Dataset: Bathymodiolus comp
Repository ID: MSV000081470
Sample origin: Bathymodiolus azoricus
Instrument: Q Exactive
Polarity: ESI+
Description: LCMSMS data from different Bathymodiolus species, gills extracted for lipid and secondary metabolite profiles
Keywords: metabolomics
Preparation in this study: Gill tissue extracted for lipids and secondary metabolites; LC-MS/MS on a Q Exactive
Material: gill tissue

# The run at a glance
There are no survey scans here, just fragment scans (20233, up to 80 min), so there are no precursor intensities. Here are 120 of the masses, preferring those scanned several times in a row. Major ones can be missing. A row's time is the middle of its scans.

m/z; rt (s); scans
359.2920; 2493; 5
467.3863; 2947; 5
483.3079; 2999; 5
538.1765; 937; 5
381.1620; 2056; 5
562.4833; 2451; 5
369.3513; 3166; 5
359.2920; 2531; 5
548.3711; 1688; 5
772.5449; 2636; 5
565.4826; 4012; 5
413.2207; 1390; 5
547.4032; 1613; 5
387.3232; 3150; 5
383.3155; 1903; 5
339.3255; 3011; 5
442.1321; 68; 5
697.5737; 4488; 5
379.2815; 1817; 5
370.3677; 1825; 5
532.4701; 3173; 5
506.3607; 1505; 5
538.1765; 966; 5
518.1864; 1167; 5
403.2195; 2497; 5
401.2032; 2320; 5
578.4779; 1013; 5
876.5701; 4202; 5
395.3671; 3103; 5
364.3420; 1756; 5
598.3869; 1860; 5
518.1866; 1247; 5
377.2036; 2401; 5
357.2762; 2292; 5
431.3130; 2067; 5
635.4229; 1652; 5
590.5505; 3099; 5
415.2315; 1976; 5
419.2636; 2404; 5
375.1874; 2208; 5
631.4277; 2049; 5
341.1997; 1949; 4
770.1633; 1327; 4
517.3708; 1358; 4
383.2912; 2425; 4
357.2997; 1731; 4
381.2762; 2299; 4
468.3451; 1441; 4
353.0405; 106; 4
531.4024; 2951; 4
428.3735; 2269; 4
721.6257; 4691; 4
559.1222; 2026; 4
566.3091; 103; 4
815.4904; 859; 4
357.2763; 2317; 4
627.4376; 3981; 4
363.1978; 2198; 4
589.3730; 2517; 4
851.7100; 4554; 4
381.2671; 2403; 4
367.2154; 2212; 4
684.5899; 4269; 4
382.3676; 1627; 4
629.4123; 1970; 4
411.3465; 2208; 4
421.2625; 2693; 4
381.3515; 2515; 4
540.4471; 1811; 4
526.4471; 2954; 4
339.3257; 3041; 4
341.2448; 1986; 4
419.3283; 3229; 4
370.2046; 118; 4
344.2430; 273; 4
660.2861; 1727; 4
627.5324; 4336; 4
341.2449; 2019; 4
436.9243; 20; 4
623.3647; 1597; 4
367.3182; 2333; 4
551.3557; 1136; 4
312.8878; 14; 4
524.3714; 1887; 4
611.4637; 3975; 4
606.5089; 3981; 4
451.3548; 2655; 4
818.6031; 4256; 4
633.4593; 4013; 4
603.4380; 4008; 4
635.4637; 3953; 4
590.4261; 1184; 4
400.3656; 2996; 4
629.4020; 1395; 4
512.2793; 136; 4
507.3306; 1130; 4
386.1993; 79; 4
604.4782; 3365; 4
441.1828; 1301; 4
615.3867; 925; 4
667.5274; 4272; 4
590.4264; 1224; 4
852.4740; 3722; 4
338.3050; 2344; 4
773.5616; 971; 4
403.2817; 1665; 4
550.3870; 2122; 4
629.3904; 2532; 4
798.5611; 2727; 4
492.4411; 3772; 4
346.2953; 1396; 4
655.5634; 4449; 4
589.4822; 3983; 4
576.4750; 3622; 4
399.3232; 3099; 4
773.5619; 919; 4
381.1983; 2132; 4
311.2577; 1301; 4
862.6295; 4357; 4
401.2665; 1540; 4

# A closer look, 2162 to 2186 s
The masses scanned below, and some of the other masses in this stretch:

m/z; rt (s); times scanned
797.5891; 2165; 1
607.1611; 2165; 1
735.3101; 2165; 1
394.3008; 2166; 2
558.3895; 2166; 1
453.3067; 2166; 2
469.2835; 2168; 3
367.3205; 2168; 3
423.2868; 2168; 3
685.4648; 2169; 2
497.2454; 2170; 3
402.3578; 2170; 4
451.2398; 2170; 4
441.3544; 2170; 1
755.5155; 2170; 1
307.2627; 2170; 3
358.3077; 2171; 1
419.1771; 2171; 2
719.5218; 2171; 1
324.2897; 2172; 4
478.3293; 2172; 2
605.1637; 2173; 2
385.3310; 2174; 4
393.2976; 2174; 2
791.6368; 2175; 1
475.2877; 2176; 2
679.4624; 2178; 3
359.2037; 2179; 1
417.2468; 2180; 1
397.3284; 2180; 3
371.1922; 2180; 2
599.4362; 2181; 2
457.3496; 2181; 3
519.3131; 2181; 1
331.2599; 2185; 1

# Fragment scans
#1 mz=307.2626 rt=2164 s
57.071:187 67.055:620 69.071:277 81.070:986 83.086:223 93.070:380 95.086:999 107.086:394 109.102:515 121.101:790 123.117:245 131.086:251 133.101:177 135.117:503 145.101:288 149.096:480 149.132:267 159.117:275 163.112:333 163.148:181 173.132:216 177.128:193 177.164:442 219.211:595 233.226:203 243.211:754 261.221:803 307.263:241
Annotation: Ion C20H35O2+, likely [M+H]+ of C20H34O2; structure open. (p = 0.92).
Assigned peaks:
  307.263 C20H35O2+ precursor
  261.221 C18H29O+ (loss of C2H6O)
  243.211 C18H27+
  233.226 C17H29+ (loss of C3H6O2)
  219.211 C16H27+ (loss of C4H8O2)
  177.164 C13H21+ (loss of C7H14O2)
  177.128 C12H17O+ (loss of C8H18O)
  163.148 C12H19+ (loss of C8H16O2)
  163.112 C11H15O+ (loss of C9H20O)
  159.117 C12H15+
  149.132 C11H17+ (loss of C9H18O2)
  149.096 C10H13O+ (loss of C10H22O)
  145.101 C11H13+
  135.117 C10H15+ (loss of C10H20O2)
  133.101 C10H13+ (loss of C10H22O2)
  131.086 C10H11+
  123.117 C9H15+ (loss of C11H20O2)
  121.101 C9H13+ (loss of C11H22O2)
  109.102 C8H13+ (loss of C12H22O2)
  107.086 C8H11+
  95.086 C7H11+
  93.070 C7H9+
  83.086 C6H11+
  81.070 C6H9+
  69.071 C5H9+
  67.055 C5H7+
  57.071 C4H9+

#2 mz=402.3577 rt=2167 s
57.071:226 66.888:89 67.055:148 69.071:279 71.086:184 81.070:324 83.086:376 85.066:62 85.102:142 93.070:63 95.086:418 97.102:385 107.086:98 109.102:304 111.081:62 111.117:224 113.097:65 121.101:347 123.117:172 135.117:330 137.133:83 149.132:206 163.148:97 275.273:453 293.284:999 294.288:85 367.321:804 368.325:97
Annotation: Ion C23H48NO4+, likely [M+NH4]+ of C23H44O4; structure open. (p = 0.99).
Assigned peaks:
  367.321 C23H43O3+ (loss of H2O + NH3)
  293.284 C20H37O+
  275.273 C20H35+
  163.148 C12H19+
  149.132 C11H17+
  137.133 C10H17+
  135.117 C10H15+
  123.117 C9H15+
  121.101 C9H13+
  113.097 C7H13O+
  111.117 C8H15+
  111.081 C7H11O+
  109.102 C8H13+
  107.086 C8H11+
  97.102 C7H13+
  95.086 C7H11+
  93.070 C7H9+
  85.102 C6H13+
  85.066 C5H9O+
  83.086 C6H11+
  81.070 C6H9+
  71.086 C5H11+
  69.071 C5H9+
  67.055 C5H7+
  57.071 C4H9+

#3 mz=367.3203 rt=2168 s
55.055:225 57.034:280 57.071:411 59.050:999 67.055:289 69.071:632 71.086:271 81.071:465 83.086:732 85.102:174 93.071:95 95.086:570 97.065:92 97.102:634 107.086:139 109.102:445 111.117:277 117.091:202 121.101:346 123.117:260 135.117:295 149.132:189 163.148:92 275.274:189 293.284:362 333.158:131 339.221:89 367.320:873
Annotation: Comes out with scan 2, and together they fit one molecule, C23H44O4, as [M+NH4]+ there and [M+H-H2O]+ here. That would make the ion C23H43O3+.
Assigned peaks:
  367.320 C23H43O3+ precursor
  293.284 C20H37O+ (loss of C3H6O2)
  275.274 C20H35+ (loss of C3H8O3)
  163.148 C12H19+
  149.132 C11H17+
  135.117 C10H15+
  123.117 C9H15+
  121.101 C9H13+
  117.091 C6H13O2+
  111.117 C8H15+
  109.102 C8H13+
  107.086 C8H11+
  97.102 C7H13+
  97.065 C6H9O+
  95.086 C7H11+
  93.071 C7H9+
  85.102 C6H13+
  83.086 C6H11+
  81.071 C6H9+
  71.086 C5H11+
  69.071 C5H9+
  67.055 C5H7+
  59.050 C3H7O+
  57.071 C4H9+
  57.034 C3H5O+
  55.055 C4H7+

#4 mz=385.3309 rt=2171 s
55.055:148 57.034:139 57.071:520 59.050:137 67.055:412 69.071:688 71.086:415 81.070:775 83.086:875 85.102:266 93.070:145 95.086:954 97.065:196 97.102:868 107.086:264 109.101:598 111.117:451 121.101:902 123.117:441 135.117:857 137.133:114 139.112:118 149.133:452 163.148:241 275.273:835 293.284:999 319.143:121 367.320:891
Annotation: Ion C23H45O4+, likely [M+H]+ of C23H44O4; structure open. (p = 0.94).
Assigned peaks:
  293.284 C20H37O+ (loss of C3H8O3)
  275.273 C20H35+
  163.148 C12H19+
  149.133 C11H17+
  139.112 C9H15O+
  137.133 C10H17+
  135.117 C10H15+
  123.117 C9H15+
  121.101 C9H13+
  111.117 C8H15+
  109.101 C8H13+
  107.086 C8H11+
  97.102 C7H13+
  97.065 C6H9O+
  95.086 C7H11+
  93.070 C7H9+
  85.102 C6H13+
  83.086 C6H11+
  81.070 C6H9+
  71.086 C5H11+
  69.071 C5H9+
  67.055 C5H7+
  59.050 C3H7O+
  57.071 C4H9+
  57.034 C3H5O+
  55.055 C4H7+

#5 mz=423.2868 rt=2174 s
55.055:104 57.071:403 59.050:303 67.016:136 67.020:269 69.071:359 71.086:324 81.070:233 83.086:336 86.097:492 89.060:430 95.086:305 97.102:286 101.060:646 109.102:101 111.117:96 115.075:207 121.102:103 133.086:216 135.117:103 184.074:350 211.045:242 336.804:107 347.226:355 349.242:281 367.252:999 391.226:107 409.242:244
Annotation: Appears at about the same time as scan 2, and the two masses fit one molecule, C23H44O4, as [M+NH4]+ there and [M+K]+ here. From this scan alone: By mass alone: 135.117 C10H15+, 133.086 C6H13O3+, 121.102 C9H13+, 115.075 C6H11O2+, 111.117 C8H15+, 109.102 C8H13+, 101.060 C5H9O2+, 97.102 C7H13+, 95.086 C7H11+, 89.060 C4H9O2+, 86.097 C5H12N+, 83.086 C6H11+, 81.070 C6H9+, 71.086 C5H11+, 69.071 C5H9+, 59.050 C3H7O+, 55.055 C4H7+.

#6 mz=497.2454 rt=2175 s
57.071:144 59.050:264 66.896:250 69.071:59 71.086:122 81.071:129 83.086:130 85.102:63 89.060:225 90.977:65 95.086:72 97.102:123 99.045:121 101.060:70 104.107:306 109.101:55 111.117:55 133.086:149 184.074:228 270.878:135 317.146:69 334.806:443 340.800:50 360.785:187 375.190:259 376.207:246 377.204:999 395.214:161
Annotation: By mass alone: 133.086 C6H13O3+, 111.117 C8H15+, 109.101 C8H13+, 104.107 C5H14NO+, 101.060 C5H9O2+, 99.045 C5H7O2+, 97.102 C7H13+, 95.086 C7H11+, 89.060 C4H9O2+, 85.102 C6H13+, 83.086 C6H11+, 81.071 C6H9+, 71.086 C5H11+, 69.071 C5H9+, 57.071 C4H9+.

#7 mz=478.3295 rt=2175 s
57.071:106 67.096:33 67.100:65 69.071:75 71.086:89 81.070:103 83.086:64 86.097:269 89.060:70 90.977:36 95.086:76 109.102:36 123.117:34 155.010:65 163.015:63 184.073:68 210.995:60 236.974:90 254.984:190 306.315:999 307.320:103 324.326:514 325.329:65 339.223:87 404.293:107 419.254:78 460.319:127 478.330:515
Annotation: A weak lead: LPE O-19:2, C24H48NO6P, [M+H]+. (p = 0.68).
Assigned peaks:
  478.330 C24H49NO6P+ precursor
  460.319 C24H47NO5P+ (loss of H2O)
  404.293 C21H43NO4P+ (loss of C3H6O2)
  306.315 C21H40N+ (loss of C3H9O6P)
  184.073 C5H15NO4P+
  163.015 C5H8O4P+
  155.010 C3H8O5P+
  95.086 C7H11+
  86.097 C5H12N+
  83.086 C6H11+
  81.070 C6H9+
  71.086 C5H11+
  69.071 C5H9+
  57.071 C4H9+

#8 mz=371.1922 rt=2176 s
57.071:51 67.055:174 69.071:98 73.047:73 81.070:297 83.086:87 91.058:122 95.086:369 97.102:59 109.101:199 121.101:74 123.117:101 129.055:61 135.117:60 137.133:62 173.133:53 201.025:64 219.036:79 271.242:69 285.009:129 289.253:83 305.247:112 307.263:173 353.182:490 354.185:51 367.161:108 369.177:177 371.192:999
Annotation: Tentative composition C15H31O10+. May be an in-source fragment. (p = 0.81).
Assigned peaks:
  371.192 C15H31O10+ precursor
  353.182 C15H29O9+ (loss of H2O)
  173.133 C13H17+
  137.133 C10H17+
  135.117 C10H15+
  129.055 C6H9O3+
  123.117 C9H15+
  121.101 C9H13+
  109.101 C8H13+
  97.102 C7H13+
  95.086 C7H11+
  83.086 C6H11+
  81.070 C6H9+
  69.071 C5H9+
  67.055 C5H7+
  57.071 C4H9+

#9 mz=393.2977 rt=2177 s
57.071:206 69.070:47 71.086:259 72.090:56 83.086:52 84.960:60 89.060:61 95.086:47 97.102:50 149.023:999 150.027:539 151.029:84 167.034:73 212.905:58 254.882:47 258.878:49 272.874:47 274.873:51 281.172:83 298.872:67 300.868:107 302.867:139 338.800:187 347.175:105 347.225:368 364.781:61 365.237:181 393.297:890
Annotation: Tentative composition C22H42NaO4+. A better scan would help confirm this.

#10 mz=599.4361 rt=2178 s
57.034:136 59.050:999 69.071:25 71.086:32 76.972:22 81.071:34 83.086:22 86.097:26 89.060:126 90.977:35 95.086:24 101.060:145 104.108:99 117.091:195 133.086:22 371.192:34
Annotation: [M+H]+ of C30H62O11; a weak lead is CC(O)COC(C)COC(C)COC(C)COC(C)COCC(C)OCC(C)OCC(C)OCC(C)OCC(C)O or something close to it. (p = 0.52). Class: Organooxygen compounds.
Assigned peaks:
  117.091 C6H13O2+
  101.060 C5H9O2+
  89.060 C4H9O2+
  59.050 C3H7O+
  57.034 C3H5O+

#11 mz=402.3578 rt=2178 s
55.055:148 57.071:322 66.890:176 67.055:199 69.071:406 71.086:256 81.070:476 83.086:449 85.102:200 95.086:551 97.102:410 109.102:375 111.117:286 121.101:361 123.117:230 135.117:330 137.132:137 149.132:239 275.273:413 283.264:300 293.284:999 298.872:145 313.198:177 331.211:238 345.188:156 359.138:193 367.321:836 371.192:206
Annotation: Composition C23H48NO4+; not identified further. (p = 1.00). Class: Glycerolipids.
Assigned peaks:
  367.321 C23H43O3+ (loss of H2O + NH3)
  283.264 C18H35O2+ (loss of C5H13NO2)
  275.273 C20H35+
  149.132 C11H17+
  137.132 C10H17+
  135.117 C10H15+
  123.117 C9H15+
  121.101 C9H13+
  111.117 C8H15+
  109.102 C8H13+
  97.102 C7H13+
  95.086 C7H11+
  85.102 C6H13+
  83.086 C6H11+
  81.070 C6H9+
  71.086 C5H11+
  69.071 C5H9+
  67.055 C5H7+
  57.071 C4H9+
  55.055 C4H7+

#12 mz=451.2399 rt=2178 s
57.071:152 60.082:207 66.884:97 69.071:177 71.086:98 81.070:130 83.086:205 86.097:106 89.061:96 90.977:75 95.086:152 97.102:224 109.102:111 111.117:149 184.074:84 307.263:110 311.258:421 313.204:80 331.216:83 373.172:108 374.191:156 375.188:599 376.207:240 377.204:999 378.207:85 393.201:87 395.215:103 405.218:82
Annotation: By mass alone: 111.117 C8H15+, 109.102 C8H13+, 97.102 C7H13+, 95.086 C7H11+, 89.061 C4H9O2+, 86.097 C5H12N+, 83.086 C6H11+, 81.070 C6H9+, 69.071 C5H9+. Formula candidates: C18H35N4O9+ 0.09.

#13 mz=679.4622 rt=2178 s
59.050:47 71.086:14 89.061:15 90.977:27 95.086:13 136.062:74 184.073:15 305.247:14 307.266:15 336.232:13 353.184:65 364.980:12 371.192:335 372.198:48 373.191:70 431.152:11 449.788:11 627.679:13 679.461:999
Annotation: Tentatively PPG (11), CC(O)COC(C)COC(C)COC(C)COC(C)COC(C)COC(C)COC(C)COC(C)COC(C)COC(C)CO (C33H68O12, [M+Na]+). Another ion of the same compound would help confirm this. (p = 0.70).
Assigned peaks:
  679.461 C33H68NaO12+ precursor
  371.192 C15H31O10+
  305.247 C20H33O2+
  89.061 C4H9O2+
  71.086 C5H11+
  59.050 C3H7O+

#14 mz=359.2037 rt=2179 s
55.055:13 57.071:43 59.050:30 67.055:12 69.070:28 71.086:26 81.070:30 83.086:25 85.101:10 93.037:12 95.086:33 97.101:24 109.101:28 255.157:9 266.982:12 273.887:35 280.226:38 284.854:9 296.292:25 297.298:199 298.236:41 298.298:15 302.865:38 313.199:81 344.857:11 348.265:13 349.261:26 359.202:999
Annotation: Neutral losses: CH2O2 to 313.199. By mass alone: 109.101 C8H13+, 97.101 C7H13+, 95.086 C7H11+, 85.101 C6H13+, 83.086 C6H11+, 81.070 C6H9+, 71.086 C5H11+, 69.070 C5H9+, 67.055 C5H7+, 59.050 C3H7O+, 55.055 C4H7+.

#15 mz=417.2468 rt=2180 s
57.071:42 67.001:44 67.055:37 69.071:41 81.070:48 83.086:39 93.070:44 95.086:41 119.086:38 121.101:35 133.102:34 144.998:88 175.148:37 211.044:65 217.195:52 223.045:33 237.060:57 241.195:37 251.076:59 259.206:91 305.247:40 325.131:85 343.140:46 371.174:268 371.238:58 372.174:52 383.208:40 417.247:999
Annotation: By mass alone: 133.102 C10H13+, 121.101 C9H13+, 119.086 C9H11+, 95.086 C7H11+, 93.070 C7H9+, 83.086 C6H11+, 81.070 C6H9+, 67.055 C5H7+.

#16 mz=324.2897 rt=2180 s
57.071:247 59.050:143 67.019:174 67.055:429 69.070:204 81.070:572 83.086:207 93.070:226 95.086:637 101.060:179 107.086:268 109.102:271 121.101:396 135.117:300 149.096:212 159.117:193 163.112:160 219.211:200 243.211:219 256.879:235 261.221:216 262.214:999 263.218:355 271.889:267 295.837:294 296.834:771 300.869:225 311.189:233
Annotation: Tentative composition C20H38NO2+. (p = 0.79).
Assigned peaks:
  261.221 C18H29O+
  243.211 C18H27+
  219.211 C16H27+ (loss of C4H11NO2)
  163.112 C11H15O+
  159.117 C12H15+
  149.096 C10H13O+
  135.117 C10H15+ (loss of C10H23NO2)
  121.101 C9H13+
  109.102 C8H13+
  107.086 C8H11+
  101.060 C5H9O2+
  95.086 C7H11+
  93.070 C7H9+
  83.086 C6H11+
  81.070 C6H9+
  69.070 C5H9+
  67.055 C5H7+
  67.019 C4H3O+
  59.050 C3H7O+
  57.071 C4H9+

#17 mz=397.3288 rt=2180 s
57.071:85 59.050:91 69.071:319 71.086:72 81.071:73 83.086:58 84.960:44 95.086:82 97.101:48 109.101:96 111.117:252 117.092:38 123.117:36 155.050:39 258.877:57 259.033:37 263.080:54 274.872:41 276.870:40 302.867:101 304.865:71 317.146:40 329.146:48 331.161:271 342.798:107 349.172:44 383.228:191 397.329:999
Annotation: Tentative composition C22H46NaO4+. (p = 0.58).
Assigned peaks:
  397.329 C22H46NaO4+ precursor
  123.117 C9H15+
  117.092 C6H13O2+
  111.117 C8H15+
  109.101 C8H13+
  97.101 C7H13+
  95.086 C7H11+
  83.086 C6H11+
  81.071 C6H9+
  71.086 C5H11+
  69.071 C5H9+
  59.050 C3H7O+
  57.071 C4H9+

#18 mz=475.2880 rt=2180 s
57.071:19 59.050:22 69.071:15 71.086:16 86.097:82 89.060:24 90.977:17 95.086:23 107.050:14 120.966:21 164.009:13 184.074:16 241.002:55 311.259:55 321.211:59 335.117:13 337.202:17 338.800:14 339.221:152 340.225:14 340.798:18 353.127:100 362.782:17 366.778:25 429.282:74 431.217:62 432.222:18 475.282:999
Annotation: By mass alone: 107.050 C7H7O+, 95.086 C7H11+, 89.060 C4H9O2+, 86.097 C5H12N+, 69.071 C5H9+, 59.050 C3H7O+.

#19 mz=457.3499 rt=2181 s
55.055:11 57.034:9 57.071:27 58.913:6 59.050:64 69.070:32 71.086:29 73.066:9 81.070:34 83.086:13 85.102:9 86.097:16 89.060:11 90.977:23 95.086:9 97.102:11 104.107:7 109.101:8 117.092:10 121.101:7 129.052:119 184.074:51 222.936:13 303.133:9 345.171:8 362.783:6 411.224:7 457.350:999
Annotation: By mass alone: 121.101 C9H13+, 117.092 C6H13O2+, 109.101 C8H13+, 104.107 C5H14NO+, 97.102 C7H13+, 95.086 C7H11+, 89.060 C4H9O2+, 86.097 C5H12N+, 85.102 C6H13+, 83.086 C6H11+, 81.070 C6H9+, 71.086 C5H11+, 69.070 C5H9+, 57.071 C4H9+, 55.055 C4H7+.

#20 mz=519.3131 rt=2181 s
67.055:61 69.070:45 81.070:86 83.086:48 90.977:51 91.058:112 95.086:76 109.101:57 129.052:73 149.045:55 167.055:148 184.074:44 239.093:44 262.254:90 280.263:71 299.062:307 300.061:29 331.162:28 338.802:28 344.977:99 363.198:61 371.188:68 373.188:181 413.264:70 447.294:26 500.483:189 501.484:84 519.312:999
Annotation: Reads as siloxane background ion. A better scan would help confirm this. (p = 0.93)

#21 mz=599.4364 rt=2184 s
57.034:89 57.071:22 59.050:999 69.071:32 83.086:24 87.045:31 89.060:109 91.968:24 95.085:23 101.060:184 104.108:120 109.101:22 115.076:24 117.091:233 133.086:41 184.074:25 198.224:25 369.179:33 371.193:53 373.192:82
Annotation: [M+H]+ of C30H62O11; a weak lead is CC(O)COC(C)COC(C)COC(C)COC(C)COCC(C)OCC(C)OCC(C)OCC(C)OCC(C)O or something close to it. (p = 0.52).
Assigned peaks:
  371.193 C15H31O10+
  133.086 C6H13O3+
  117.091 C6H13O2+
  101.060 C5H9O2+
  89.060 C4H9O2+
  59.050 C3H7O+
  57.034 C3H5O+

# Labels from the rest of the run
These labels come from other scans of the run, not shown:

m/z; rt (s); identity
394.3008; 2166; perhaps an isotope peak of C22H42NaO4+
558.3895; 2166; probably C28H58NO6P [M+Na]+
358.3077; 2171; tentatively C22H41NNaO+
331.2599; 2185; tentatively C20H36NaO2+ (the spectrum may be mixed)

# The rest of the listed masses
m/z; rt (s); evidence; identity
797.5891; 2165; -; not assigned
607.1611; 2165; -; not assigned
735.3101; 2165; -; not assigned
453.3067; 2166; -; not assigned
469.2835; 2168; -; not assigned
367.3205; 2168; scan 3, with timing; probably [M+H-H2O]+ of the molecule that gives 402.3578 (C23H44O4)
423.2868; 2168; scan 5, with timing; probably [M+K]+ of the molecule that gives 402.3578 (C23H44O4)
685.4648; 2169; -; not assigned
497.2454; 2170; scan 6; not assigned
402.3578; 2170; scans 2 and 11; probably C23H44O4 [M+NH4]+
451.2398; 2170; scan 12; not assigned
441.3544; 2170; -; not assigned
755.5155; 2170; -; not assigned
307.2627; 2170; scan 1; probably C20H34O2 [M+H]+
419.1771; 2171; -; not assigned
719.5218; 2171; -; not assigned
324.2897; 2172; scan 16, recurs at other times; tentatively C20H38NO2+ (perhaps background, or a peak's tail)
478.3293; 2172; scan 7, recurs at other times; tentatively LPE O-19:2, C24H48NO6P [M+H]+ (perhaps background, or a peak's tail)
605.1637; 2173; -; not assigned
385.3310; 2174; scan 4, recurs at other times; probably C23H44O4 [M+H]+ (perhaps background, or a peak's tail)
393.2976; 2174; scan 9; tentatively C22H42NaO4+
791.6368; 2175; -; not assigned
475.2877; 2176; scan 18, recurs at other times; not assigned (perhaps background, or a peak's tail)
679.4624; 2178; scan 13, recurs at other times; tentatively PPG (11), C33H68O12 [M+Na]+, usually a lab contaminant (perhaps background, or a peak's tail)
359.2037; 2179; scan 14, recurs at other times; not assigned (perhaps background, or a peak's tail)
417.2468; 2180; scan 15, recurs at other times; not assigned (perhaps background, or a peak's tail)
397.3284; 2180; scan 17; tentatively C22H46NaO4+
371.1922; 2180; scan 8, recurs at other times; tentatively C15H31O10+ (perhaps background, or a peak's tail)
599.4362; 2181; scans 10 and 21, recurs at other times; tentatively CC(O)COC(C)COC(C)COC(C)COC(C)COCC(C)OCC(C)OCC(C)OCC(C)OCC(C)O or an isomer, C30H62O11 [M+H]+, usually a lab contaminant (perhaps background, or a peak's tail)
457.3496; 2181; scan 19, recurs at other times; not assigned (perhaps background, or a peak's tail)
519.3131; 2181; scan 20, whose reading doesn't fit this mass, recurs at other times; not assigned (perhaps background, or a peak's tail)

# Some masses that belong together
- At 2170 s, 3 masses probably come from one molecule, C23H44O4: 402.3578 [M+NH4]+, 423.2868 [M+K]+ and 367.3205 [M+H-H2O]+.